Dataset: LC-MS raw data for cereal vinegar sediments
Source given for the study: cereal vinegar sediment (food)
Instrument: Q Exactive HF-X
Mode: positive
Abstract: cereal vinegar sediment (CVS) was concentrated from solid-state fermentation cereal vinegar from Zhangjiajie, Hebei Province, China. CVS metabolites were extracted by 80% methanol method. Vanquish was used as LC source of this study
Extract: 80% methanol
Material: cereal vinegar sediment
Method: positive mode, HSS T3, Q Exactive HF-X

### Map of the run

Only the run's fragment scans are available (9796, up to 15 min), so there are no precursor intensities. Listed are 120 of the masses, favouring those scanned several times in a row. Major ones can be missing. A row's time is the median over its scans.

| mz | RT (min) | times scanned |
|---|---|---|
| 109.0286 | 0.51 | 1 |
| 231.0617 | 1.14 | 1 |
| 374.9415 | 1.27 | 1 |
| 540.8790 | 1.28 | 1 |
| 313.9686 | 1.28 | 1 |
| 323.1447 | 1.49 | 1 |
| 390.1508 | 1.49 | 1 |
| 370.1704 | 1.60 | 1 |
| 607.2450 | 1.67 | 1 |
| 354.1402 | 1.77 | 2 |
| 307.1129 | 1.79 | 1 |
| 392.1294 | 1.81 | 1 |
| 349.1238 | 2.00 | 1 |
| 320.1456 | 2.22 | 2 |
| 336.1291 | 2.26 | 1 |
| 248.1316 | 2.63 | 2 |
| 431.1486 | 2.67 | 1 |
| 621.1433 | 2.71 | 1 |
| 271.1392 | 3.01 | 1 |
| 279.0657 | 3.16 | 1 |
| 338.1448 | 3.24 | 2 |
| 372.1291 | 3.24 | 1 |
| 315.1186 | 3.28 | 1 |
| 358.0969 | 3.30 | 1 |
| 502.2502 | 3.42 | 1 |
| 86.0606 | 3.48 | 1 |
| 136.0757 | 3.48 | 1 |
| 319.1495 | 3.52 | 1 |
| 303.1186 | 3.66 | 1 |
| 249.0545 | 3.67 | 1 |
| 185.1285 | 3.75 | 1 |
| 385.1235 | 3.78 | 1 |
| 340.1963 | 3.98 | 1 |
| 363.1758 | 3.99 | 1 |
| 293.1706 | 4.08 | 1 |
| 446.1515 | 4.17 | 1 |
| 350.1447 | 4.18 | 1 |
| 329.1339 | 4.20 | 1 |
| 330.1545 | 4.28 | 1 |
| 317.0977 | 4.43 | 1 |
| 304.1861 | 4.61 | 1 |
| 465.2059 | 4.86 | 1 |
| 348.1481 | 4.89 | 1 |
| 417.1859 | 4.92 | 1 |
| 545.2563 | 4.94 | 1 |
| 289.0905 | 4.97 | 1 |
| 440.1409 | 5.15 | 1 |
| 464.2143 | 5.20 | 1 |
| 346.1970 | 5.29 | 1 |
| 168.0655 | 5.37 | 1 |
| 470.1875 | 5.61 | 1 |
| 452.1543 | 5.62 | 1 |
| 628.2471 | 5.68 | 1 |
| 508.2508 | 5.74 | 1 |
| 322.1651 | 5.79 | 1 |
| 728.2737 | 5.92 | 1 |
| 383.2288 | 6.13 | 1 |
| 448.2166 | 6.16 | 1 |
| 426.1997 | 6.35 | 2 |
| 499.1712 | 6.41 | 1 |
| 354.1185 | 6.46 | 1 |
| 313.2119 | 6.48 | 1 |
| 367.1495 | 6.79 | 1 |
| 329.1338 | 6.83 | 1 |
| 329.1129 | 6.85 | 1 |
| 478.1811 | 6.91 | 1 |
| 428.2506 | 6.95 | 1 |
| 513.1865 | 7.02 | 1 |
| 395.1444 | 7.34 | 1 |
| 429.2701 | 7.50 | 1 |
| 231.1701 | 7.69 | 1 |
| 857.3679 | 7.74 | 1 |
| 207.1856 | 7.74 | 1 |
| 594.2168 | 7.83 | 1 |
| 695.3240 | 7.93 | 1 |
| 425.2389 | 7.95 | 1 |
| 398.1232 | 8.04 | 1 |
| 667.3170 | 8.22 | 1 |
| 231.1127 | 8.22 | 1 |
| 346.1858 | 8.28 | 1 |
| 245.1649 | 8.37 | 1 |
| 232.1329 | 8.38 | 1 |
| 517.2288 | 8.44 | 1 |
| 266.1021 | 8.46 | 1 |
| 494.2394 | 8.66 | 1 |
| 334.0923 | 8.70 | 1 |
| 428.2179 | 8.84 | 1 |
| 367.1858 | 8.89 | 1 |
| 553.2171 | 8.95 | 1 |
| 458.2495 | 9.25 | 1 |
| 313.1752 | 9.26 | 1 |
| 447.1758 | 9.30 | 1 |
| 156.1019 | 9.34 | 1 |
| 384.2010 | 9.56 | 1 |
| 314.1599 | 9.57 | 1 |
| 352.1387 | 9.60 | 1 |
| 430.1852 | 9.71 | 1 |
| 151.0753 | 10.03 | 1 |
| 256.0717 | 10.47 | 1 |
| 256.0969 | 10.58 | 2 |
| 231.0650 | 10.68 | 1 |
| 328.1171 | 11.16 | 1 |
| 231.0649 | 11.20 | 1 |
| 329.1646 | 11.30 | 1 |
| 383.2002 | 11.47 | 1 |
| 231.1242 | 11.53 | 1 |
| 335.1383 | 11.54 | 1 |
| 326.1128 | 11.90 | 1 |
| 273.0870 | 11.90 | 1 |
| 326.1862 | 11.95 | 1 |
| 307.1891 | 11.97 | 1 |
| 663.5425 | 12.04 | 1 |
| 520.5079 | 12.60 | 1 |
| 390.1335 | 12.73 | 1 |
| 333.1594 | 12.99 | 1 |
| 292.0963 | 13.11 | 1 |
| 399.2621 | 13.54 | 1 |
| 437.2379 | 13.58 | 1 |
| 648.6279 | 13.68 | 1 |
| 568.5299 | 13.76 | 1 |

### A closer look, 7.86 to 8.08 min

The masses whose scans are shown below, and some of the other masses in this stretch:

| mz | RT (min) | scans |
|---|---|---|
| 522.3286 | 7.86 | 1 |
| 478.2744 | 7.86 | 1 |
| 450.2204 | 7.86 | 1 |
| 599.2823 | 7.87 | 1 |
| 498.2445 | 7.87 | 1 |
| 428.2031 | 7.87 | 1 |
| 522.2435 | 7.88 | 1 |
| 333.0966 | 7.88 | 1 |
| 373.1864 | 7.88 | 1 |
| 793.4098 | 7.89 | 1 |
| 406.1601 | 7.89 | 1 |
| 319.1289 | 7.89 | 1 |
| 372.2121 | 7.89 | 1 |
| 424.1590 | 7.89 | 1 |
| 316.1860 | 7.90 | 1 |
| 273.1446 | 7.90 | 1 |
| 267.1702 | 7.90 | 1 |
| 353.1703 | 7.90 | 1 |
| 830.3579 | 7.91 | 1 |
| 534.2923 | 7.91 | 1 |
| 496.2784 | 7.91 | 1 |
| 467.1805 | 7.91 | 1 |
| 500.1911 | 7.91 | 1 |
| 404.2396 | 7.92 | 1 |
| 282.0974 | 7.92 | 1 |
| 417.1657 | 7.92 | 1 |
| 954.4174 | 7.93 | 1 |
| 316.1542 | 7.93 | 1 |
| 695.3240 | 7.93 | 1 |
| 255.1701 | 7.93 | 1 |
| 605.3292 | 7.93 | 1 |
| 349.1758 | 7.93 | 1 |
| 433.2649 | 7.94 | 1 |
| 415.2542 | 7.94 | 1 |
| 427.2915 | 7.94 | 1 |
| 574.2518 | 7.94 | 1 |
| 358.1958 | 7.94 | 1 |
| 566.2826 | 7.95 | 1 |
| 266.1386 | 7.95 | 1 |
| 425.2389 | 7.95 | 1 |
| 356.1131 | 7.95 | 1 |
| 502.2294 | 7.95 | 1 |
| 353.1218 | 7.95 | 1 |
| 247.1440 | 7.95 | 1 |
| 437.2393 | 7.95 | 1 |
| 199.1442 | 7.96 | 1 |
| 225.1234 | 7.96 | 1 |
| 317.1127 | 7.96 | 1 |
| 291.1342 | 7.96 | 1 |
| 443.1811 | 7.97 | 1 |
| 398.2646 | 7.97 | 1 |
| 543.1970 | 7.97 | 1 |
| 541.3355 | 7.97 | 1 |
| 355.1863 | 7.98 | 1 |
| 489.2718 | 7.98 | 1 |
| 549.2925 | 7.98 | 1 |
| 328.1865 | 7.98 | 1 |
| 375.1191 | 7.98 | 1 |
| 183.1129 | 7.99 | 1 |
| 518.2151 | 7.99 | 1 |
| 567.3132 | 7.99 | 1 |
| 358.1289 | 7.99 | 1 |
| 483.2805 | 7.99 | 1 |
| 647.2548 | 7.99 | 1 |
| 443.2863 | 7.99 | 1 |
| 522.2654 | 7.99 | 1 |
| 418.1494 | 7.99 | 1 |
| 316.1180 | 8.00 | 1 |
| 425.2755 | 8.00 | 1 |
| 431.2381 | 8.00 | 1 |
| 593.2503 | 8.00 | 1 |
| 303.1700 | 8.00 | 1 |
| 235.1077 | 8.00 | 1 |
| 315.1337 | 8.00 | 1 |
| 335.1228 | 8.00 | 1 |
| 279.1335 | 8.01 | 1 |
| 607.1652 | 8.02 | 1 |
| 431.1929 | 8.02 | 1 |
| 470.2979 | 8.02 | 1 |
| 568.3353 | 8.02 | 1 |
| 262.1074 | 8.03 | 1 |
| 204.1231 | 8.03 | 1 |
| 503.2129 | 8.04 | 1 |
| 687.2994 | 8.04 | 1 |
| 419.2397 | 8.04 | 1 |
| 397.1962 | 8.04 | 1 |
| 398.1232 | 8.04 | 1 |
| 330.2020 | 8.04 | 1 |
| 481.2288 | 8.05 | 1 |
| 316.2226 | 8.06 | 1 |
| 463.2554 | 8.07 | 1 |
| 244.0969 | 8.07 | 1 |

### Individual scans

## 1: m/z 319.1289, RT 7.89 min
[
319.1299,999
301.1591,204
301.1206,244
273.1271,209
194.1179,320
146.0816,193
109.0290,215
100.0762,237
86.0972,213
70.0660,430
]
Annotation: Ion C16H19N2O5+, likely [M+H]+ of C16H18N2O5; structure open. (p = 0.77).
Fragment ions:
  70.0660 = C4H8N+
  86.0972 = C5H12N+
  100.0762 = C5H10NO+
  109.0290 = C6H5O2+
  146.0816 = C6H12NO3+
  194.1179 = C11H16NO2+
  301.1206 = C16H17N2O4+ (H2O lost)
  319.1299 = C16H19N2O5+ precursor

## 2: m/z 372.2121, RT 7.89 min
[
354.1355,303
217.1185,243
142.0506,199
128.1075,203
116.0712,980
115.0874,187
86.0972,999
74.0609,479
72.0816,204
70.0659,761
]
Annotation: Ion C17H30N3O6+, likely [M+H]+ of C17H29N3O6; structure open. (p = 0.98).
Fragment ions:
  70.0659 = C4H8N+
  72.0816 = C4H10N+
  74.0609 = C3H8NO+
  86.0972 = C5H12N+
  115.0874 = C5H11N2O+
  116.0712 = C5H10NO2+
  128.1075 = C7H14NO+
  142.0506 = C6H8NO3+
  217.1185 = C9H17N2O4+

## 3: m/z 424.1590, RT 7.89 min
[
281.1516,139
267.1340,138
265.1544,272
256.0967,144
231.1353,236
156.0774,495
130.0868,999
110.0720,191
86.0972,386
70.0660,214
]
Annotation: Low-mass fragments fit 156.0774 C6H10N3O2+, 130.0868 C6H12NO2+, 110.0720 C5H8N3+, 86.0972 C5H12N+, 70.0660 C4H8N+. Ranked ion formulas (unconfirmed): C19H23N5NaO5+ 0.10. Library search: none.

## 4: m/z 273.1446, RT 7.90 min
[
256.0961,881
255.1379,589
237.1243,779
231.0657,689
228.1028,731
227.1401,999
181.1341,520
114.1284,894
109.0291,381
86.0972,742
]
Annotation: Ion formula C12H21N2O5+; adduct and structure open. Another ion of the same compound would help confirm this. (p = 0.94).
Fragment ions:
  86.0972 = C5H12N+
  109.0291 = C6H5O2+
  114.1284 = C7H16N+
  181.1341 = C10H17N2O+ (C2H4O4 lost)
  227.1401 = C11H19N2O3+ (CH2O2 lost)
  237.1243 = C12H17N2O3+ (2 H2O lost)

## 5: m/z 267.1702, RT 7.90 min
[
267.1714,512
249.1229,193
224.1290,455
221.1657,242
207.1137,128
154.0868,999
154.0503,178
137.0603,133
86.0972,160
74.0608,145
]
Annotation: Ion formula C14H23N2O3+; adduct and structure open. (p = 1.00).
Fragment ions:
  74.0608 = C3H8NO+
  86.0972 = C5H12N+
  137.0603 = C8H9O2+
  154.0503 = C7H8NO3+
  154.0868 = C8H12NO2+
  207.1137 = C11H15N2O2+ (C3H8O lost)
  221.1657 = C13H21N2O+ (CH2O2 lost)
  224.1290 = C12H18NO3+ (C2H5N lost)
  267.1714 = C14H23N2O3+ precursor

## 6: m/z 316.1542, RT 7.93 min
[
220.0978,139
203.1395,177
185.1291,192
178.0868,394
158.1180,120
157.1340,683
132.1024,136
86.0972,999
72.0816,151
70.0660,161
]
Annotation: Low-mass fragments fit 158.1180 C8H16NO2+, 157.1340 C8H17N2O+, 132.1024 C6H14NO2+, 86.0972 C5H12N+, 72.0816 C4H10N+, 70.0660 C4H8N+. No confident formula. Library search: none.

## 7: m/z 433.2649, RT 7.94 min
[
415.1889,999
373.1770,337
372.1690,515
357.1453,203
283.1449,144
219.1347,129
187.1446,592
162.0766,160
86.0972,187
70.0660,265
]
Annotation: Ion formula probably C19H37N4O7+. Another ion of the same compound would help confirm this.

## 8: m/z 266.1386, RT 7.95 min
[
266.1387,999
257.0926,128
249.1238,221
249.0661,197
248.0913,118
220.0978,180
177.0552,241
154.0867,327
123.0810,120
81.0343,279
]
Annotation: Ion formula C14H20NO4+; adduct and structure open. (p = 0.99).
Fragment ions:
  81.0343 = C5H5O+
  123.0810 = C8H11O+
  154.0867 = C8H12NO2+
  177.0552 = C10H9O3+ (C4H11NO lost)
  220.0978 = C12H14NO3+ (C2H6O lost)
  266.1387 = C14H20NO4+ precursor

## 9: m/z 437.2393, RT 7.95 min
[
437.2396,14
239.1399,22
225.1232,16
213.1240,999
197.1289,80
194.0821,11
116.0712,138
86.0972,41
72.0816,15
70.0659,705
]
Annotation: Ion C21H33N4O6+, likely [M+H]+ of C21H32N4O6; structure open. (p = 0.98). Likely class: Polypeptides.
Candidates for C21H32N4O6 [M+H]+, with the chance of each:
  CCC(C)C(NC(=O)C1CCC(=O)N1)C(=O)N1CCCC1C(=O)N1CCCC1C(=O)O (in silico): 0.07
  CC(C)CC(NC(=O)C1CCC(=O)N1)C(=O)N1CCCC1C(=O)N1CCCC1C(=O)O (in silico): 0.04
  none of these: 0.89
Fragment ions:
  70.0659 = C4H8N+
  86.0972 = C5H12N+
  116.0712 = C5H10NO2+
  197.1289 = C10H17N2O2+
  213.1240 = C10H17N2O3+
  437.2396 = C21H33N4O6+ precursor

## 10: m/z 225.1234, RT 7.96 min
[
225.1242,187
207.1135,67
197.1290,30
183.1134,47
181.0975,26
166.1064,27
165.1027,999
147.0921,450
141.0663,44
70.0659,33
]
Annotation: Ion C11H17N2O3+, likely [M+H]+ of C11H16N2O3; structure open. (p = 0.93).
Fragment ions:
  141.0663 = C6H9N2O2+ (C5H8O lost)
  147.0921 = C9H11N2+ (C2H6O3 lost)
  165.1027 = C9H13N2O+ (C2H4O2 lost)
  183.1134 = C9H15N2O2+ (C2H2O lost)
  207.1135 = C11H15N2O2+ (H2O lost)
  225.1242 = C11H17N2O3+ precursor

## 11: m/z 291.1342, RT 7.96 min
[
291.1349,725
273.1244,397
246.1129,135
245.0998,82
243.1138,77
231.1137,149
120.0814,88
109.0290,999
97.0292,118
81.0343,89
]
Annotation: Ion formula C15H19N2O4+; adduct and structure open. (p = 0.99).
Fragment ions:
  81.0343 = C5H5O+
  97.0292 = C5H5O2+
  109.0290 = C6H5O2+
  120.0814 = C8H10N+
  231.1137 = C13H15N2O2+ (C2H4O2 lost)
  243.1138 = C14H15N2O2+ (CH4O2 lost)
  246.1129 = C14H16NO3+ (CH3NO lost)
  273.1244 = C15H17N2O3+ (H2O lost)
  291.1349 = C15H19N2O4+ precursor

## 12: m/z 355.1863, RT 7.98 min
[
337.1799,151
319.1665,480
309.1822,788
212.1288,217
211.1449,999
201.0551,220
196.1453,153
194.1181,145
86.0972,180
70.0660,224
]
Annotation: Ion C17H27N2O6+, likely [M+H]+ of C17H26N2O6; structure open. (p = 0.87).
Fragment ions:
  70.0660 = C4H8N+
  86.0972 = C5H12N+
  194.1181 = C11H16NO2+
  211.1449 = C11H19N2O2+
  212.1288 = C11H18NO3+
  309.1822 = C16H25N2O4+ (CH2O2 lost)
  319.1665 = C17H23N2O4+ (2 H2O lost)

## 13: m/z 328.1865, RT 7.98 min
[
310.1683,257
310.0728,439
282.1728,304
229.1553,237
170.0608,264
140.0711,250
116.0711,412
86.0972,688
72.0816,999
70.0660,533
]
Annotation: Low-mass fragments fit 140.0711 C7H10NO2+, 116.0711 C5H10NO2+, 86.0972 C5H12N+, 72.0816 C4H10N+, 70.0660 C4H8N+. Ranked ion formulas (unconfirmed): C15H26N3O5+ 0.19. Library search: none.

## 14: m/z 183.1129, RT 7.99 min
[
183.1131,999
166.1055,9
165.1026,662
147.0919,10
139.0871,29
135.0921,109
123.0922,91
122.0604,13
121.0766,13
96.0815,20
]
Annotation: Ion formula C9H15N2O2+; adduct and structure open. (p = 0.99).
Fragment ions:
  123.0922 = C7H11N2+ (C2H4O2 lost)
  135.0921 = C8H11N2+ (CH4O2 lost)
  139.0871 = C7H11N2O+ (C2H4O lost)
  165.1026 = C9H13N2O+ (H2O lost)
  183.1131 = C9H15N2O2+ precursor

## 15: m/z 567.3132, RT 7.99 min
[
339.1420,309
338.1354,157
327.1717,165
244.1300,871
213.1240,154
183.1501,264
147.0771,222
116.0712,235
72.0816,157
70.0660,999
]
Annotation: Low-mass fragments fit 147.0771 C5H11N2O3+, 116.0712 C5H10NO2+, 72.0816 C4H10N+, 70.0660 C4H8N+. Ranked ion formulas (unconfirmed): C26H43N6O8+ 0.11. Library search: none.

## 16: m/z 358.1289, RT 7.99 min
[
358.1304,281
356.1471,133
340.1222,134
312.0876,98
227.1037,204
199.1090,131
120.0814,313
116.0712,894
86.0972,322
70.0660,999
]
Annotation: Low-mass fragments fit 120.0814 C8H10N+, 116.0712 C5H10NO2+, 86.0972 C5H12N+, 70.0660 C4H8N+. No confident formula. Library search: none.

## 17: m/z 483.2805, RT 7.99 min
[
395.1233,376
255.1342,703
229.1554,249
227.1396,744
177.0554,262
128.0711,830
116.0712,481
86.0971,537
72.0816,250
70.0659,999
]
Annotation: Ion C23H39N4O7+, likely [M+H]+ of C23H38N4O7; structure open. (p = 0.85).
Fragment ions:
  70.0659 = C4H8N+
  72.0816 = C4H10N+
  86.0971 = C5H12N+
  116.0712 = C5H10NO2+
  128.0711 = C6H10NO2+
  177.0554 = C10H9O3+
  227.1396 = C11H19N2O3+
  229.1554 = C11H21N2O3+
  255.1342 = C12H19N2O4+

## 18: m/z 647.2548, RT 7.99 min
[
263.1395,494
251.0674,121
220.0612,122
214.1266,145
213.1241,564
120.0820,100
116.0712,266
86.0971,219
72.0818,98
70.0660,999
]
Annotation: Low-mass fragments fit 116.0712 C5H10NO2+, 86.0971 C5H12N+, 70.0660 C4H8N+. No confident formula. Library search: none.

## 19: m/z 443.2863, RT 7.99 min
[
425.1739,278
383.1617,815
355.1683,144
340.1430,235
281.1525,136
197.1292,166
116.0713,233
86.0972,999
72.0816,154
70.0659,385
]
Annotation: Ion formula probably C21H39N4O6+. (p = 0.57).
Fragment ions:
  70.0659 = C4H8N+
  72.0816 = C4H10N+
  86.0972 = C5H12N+
  116.0713 = C5H10NO2+
  197.1292 = C10H17N2O2+

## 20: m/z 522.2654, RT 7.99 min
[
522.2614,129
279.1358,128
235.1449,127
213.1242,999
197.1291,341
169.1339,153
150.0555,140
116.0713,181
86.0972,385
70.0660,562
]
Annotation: Low-mass fragments fit 116.0713 C5H10NO2+, 86.0972 C5H12N+, 70.0660 C4H8N+. Ranked ion formulas (unconfirmed): C22H40N3O11+ 0.17. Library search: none.

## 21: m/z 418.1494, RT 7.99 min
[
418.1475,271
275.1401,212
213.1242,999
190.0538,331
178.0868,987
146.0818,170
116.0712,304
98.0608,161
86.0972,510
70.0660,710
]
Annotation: Ion formula probably C21H24NO8+. (p = 0.56).
Fragment ions:
  70.0660 = C4H8N+
  86.0972 = C5H12N+
  98.0608 = C5H8NO+
  116.0712 = C5H10NO2+
  146.0818 = C6H12NO3+
  178.0868 = C10H12NO2+
  418.1475 = C21H24NO8+ precursor

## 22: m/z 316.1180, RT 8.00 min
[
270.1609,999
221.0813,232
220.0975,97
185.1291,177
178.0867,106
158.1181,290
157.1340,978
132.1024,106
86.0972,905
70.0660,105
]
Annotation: Ion formula probably C17H18NO5+. Another ion of the same compound would help confirm this.

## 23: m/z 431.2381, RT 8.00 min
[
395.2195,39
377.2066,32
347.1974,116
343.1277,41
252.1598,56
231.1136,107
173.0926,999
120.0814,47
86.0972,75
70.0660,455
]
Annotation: Low-mass fragments fit 173.0926 C7H13N2O3+, 86.0972 C5H12N+, 70.0660 C4H8N+. Ranked ion formulas (unconfirmed): C20H35N2O8+ 0.45; C19H32N6NaO4+ 0.24. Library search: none.

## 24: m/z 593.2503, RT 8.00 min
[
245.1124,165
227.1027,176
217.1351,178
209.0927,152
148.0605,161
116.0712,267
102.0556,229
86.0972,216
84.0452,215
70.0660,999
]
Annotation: Low-mass fragments fit 116.0712 C5H10NO2+, 102.0556 C4H8NO2+, 86.0972 C5H12N+, 84.0452 C4H6NO+, 70.0660 C4H8N+. No confident formula. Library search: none.

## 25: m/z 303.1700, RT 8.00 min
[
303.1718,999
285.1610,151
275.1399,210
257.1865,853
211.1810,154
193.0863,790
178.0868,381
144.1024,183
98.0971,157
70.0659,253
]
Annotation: Ion formula C17H23N2O3+; adduct and structure open. Another ion of the same compound would help confirm this. (p = 0.95).
Fragment ions:
  70.0659 = C4H8N+
  98.0971 = C6H12N+
  144.1024 = C7H14NO2+
  178.0868 = C10H12NO2+
  193.0863 = C11H13O3+
  275.1399 = C15H19N2O3+ (C2H4 lost)
  285.1610 = C17H21N2O2+ (H2O lost)
  303.1718 = C17H23N2O3+ precursor

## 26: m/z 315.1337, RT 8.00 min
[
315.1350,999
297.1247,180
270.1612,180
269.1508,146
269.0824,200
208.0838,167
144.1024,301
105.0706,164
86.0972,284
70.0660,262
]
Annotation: Ion formula probably C17H19N2O4+. (p = 0.72).
Fragment ions:
  70.0660 = C4H8N+
  86.0972 = C5H12N+
  105.0706 = C8H9+
  144.1024 = C7H14NO2+
  269.0824 = C16H13O4+ (CH6N2 lost)
  297.1247 = C17H17N2O3+ (H2O lost)
  315.1350 = C17H19N2O4+ precursor

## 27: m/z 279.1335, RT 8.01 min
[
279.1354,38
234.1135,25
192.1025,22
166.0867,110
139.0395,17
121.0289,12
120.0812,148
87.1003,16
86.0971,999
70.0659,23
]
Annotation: Ion formula C14H19N2O4+; adduct and structure open. A better scan would help confirm this. (p = 0.94).
Fragment ions:
  86.0971 = C5H12N+
  120.0812 = C8H10N+
  166.0867 = C9H12NO2+
  279.1354 = C14H19N2O4+ precursor

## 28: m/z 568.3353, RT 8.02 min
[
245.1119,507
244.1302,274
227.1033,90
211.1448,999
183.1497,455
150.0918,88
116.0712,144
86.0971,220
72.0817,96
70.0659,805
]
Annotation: Ion C27H46N5O8+, likely [M+H]+ of C27H45N5O8; structure open. (p = 0.97).
Fragment ions:
  70.0659 = C4H8N+
  72.0817 = C4H10N+
  86.0971 = C5H12N+
  116.0712 = C5H10NO2+
  150.0918 = C9H12NO+
  183.1497 = C10H19N2O+
  211.1448 = C11H19N2O2+
  227.1033 = C10H15N2O4+
  244.1302 = C10H18N3O4+

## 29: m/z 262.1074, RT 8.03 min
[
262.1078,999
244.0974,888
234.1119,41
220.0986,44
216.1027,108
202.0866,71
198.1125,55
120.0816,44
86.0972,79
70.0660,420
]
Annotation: Ion formula C14H16NO4+; adduct and structure open. (p = 1.00).
Fragment ions:
  70.0660 = C4H8N+
  120.0816 = C8H10N+
  202.0866 = C12H12NO2+ (C2H4O2 lost)
  216.1027 = C13H14NO2+ (CH2O2 lost)
  220.0986 = C12H14NO3+ (C2H2O lost)
  244.0974 = C14H14NO3+ (H2O lost)
  262.1078 = C14H16NO4+ precursor

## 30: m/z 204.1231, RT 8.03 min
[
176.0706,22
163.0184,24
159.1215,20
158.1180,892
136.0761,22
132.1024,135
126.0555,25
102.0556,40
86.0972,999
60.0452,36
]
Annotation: Ion formula C9H18NO4+; adduct and structure open. (p = 1.00). Likely class: Carboxylic acids and derivatives.
Fragment ions:
  86.0972 = C5H12N+
  102.0556 = C4H8NO2+
  132.1024 = C6H14NO2+ (C3H4O2 lost)
  158.1180 = C8H16NO2+ (CH2O2 lost)

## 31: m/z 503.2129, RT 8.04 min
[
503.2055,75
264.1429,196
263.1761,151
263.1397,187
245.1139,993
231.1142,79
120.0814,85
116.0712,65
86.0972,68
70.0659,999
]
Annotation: Ion C24H31N4O8+, likely [M+H]+ of C24H30N4O8; structure open. (p = 1.00).
Fragment ions:
  70.0659 = C4H8N+
  86.0972 = C5H12N+
  116.0712 = C5H10NO2+
  120.0814 = C8H10N+
  231.1142 = C13H15N2O2+
  245.1139 = C10H17N2O5+
  263.1397 = C14H19N2O3+
  263.1761 = C15H23N2O2+

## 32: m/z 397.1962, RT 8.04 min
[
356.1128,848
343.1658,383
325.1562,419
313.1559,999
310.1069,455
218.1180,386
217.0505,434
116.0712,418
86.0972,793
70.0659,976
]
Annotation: Mass differences fit 3 H2O to 343.1658. Low-mass fragments fit 116.0712 C5H10NO2+, 86.0972 C5H12N+, 70.0659 C4H8N+. No confident formula. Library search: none.

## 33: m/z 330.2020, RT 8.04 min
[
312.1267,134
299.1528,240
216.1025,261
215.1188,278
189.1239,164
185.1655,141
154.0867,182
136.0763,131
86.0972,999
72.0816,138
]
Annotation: Ion formula C15H28N3O5+; adduct and structure open. Another ion of the same compound would help confirm this. (p = 0.92).
Fragment ions:
  72.0816 = C4H10N+
  86.0972 = C5H12N+
  136.0763 = C8H10NO+
  154.0867 = C8H12NO2+
  185.1655 = C10H21N2O+
  189.1239 = C8H17N2O3+
  215.1188 = C13H15N2O+
  216.1025 = C13H14NO2+

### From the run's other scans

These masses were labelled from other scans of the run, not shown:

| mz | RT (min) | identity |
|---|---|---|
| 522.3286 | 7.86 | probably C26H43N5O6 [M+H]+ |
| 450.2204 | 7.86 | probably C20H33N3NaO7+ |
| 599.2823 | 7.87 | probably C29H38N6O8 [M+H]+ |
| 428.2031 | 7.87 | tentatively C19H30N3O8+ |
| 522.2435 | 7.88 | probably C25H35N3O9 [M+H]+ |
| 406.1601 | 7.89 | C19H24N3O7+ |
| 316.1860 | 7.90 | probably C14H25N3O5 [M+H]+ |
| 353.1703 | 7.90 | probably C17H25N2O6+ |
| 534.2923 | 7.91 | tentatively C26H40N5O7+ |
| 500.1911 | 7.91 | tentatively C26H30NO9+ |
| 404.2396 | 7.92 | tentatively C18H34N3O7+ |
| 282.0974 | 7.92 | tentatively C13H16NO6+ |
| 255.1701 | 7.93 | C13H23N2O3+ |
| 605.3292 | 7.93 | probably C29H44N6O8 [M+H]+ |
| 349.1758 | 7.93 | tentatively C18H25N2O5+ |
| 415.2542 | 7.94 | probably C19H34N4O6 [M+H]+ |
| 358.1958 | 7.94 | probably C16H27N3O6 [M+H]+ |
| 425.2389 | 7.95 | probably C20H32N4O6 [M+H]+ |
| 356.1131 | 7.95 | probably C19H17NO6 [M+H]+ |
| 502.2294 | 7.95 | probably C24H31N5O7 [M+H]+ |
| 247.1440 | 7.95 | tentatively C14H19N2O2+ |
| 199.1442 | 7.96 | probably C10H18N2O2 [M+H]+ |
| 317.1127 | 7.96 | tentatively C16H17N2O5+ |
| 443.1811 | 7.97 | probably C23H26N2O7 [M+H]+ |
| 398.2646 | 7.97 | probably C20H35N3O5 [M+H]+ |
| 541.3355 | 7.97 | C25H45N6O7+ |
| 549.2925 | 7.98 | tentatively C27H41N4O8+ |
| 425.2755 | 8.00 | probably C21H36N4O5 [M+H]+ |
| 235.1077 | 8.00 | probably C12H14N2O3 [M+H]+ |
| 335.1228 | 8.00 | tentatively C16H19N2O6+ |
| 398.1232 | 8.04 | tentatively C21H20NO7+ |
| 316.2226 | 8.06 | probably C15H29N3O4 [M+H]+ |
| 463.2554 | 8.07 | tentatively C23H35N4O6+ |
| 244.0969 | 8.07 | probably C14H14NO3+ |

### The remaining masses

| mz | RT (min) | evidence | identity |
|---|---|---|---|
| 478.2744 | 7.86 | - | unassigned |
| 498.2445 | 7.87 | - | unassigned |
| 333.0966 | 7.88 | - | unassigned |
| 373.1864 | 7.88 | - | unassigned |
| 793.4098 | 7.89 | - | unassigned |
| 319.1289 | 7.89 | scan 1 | probably C16H18N2O5 [M+H]+ |
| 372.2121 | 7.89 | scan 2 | probably C17H29N3O6 [M+H]+ |
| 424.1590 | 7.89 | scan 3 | unassigned |
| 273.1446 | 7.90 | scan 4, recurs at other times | probably C12H21N2O5+ (perhaps background, or a peak's tail) |
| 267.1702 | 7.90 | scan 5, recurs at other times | C14H23N2O3+ (perhaps background, or a peak's tail) |
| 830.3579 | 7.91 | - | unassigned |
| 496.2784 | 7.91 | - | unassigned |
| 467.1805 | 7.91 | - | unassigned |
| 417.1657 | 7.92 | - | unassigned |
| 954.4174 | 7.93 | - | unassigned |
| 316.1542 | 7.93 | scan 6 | unassigned |
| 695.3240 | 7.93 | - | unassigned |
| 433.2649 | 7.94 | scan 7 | tentatively C19H37N4O7+ |
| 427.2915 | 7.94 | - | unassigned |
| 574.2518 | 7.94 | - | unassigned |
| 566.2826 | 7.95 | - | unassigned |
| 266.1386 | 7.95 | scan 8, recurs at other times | C14H20NO4+ (perhaps background, or a peak's tail) |
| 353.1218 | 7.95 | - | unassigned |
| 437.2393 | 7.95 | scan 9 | probably C21H32N4O6 [M+H]+ |
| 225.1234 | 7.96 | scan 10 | probably C11H16N2O3 [M+H]+ |
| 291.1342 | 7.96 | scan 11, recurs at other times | C15H19N2O4+ (perhaps background, or a peak's tail) |
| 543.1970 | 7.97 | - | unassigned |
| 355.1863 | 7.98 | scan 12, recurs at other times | probably C17H26N2O6 [M+H]+ (perhaps background, or a peak's tail) |
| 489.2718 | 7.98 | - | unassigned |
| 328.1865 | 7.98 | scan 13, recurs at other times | unassigned (perhaps background, or a peak's tail) |
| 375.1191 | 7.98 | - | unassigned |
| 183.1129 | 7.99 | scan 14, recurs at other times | C9H15N2O2+ (perhaps background, or a peak's tail) |
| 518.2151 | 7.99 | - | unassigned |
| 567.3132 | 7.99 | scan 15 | unassigned |
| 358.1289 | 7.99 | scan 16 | unassigned |
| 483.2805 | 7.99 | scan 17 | probably C23H38N4O7 [M+H]+ |
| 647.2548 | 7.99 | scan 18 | unassigned |
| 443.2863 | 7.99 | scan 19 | tentatively C21H39N4O6+ |
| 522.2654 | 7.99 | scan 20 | unassigned |
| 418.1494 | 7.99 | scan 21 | tentatively C21H24NO8+ |
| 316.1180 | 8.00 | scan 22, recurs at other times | tentatively C17H18NO5+ (perhaps background, or a peak's tail) |
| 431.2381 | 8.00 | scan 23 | unassigned |
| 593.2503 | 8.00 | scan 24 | unassigned |
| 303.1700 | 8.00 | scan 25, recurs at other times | probably C17H23N2O3+ (perhaps background, or a peak's tail) |
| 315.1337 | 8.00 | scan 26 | tentatively C17H19N2O4+ |
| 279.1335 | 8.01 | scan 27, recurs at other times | probably C14H19N2O4+ (perhaps background, or a peak's tail) |
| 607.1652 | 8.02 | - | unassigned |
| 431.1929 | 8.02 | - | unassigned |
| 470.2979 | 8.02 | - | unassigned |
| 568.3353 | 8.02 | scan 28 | probably C27H45N5O8 [M+H]+ |
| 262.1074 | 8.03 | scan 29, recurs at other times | C14H16NO4+ (perhaps background, or a peak's tail) |
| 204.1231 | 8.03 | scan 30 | C9H18NO4+ |
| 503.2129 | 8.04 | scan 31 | probably C24H30N4O8 [M+H]+ |
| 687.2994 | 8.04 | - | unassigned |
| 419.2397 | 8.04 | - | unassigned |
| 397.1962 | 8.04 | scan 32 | unassigned |
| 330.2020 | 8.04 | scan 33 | probably C15H28N3O5+ |
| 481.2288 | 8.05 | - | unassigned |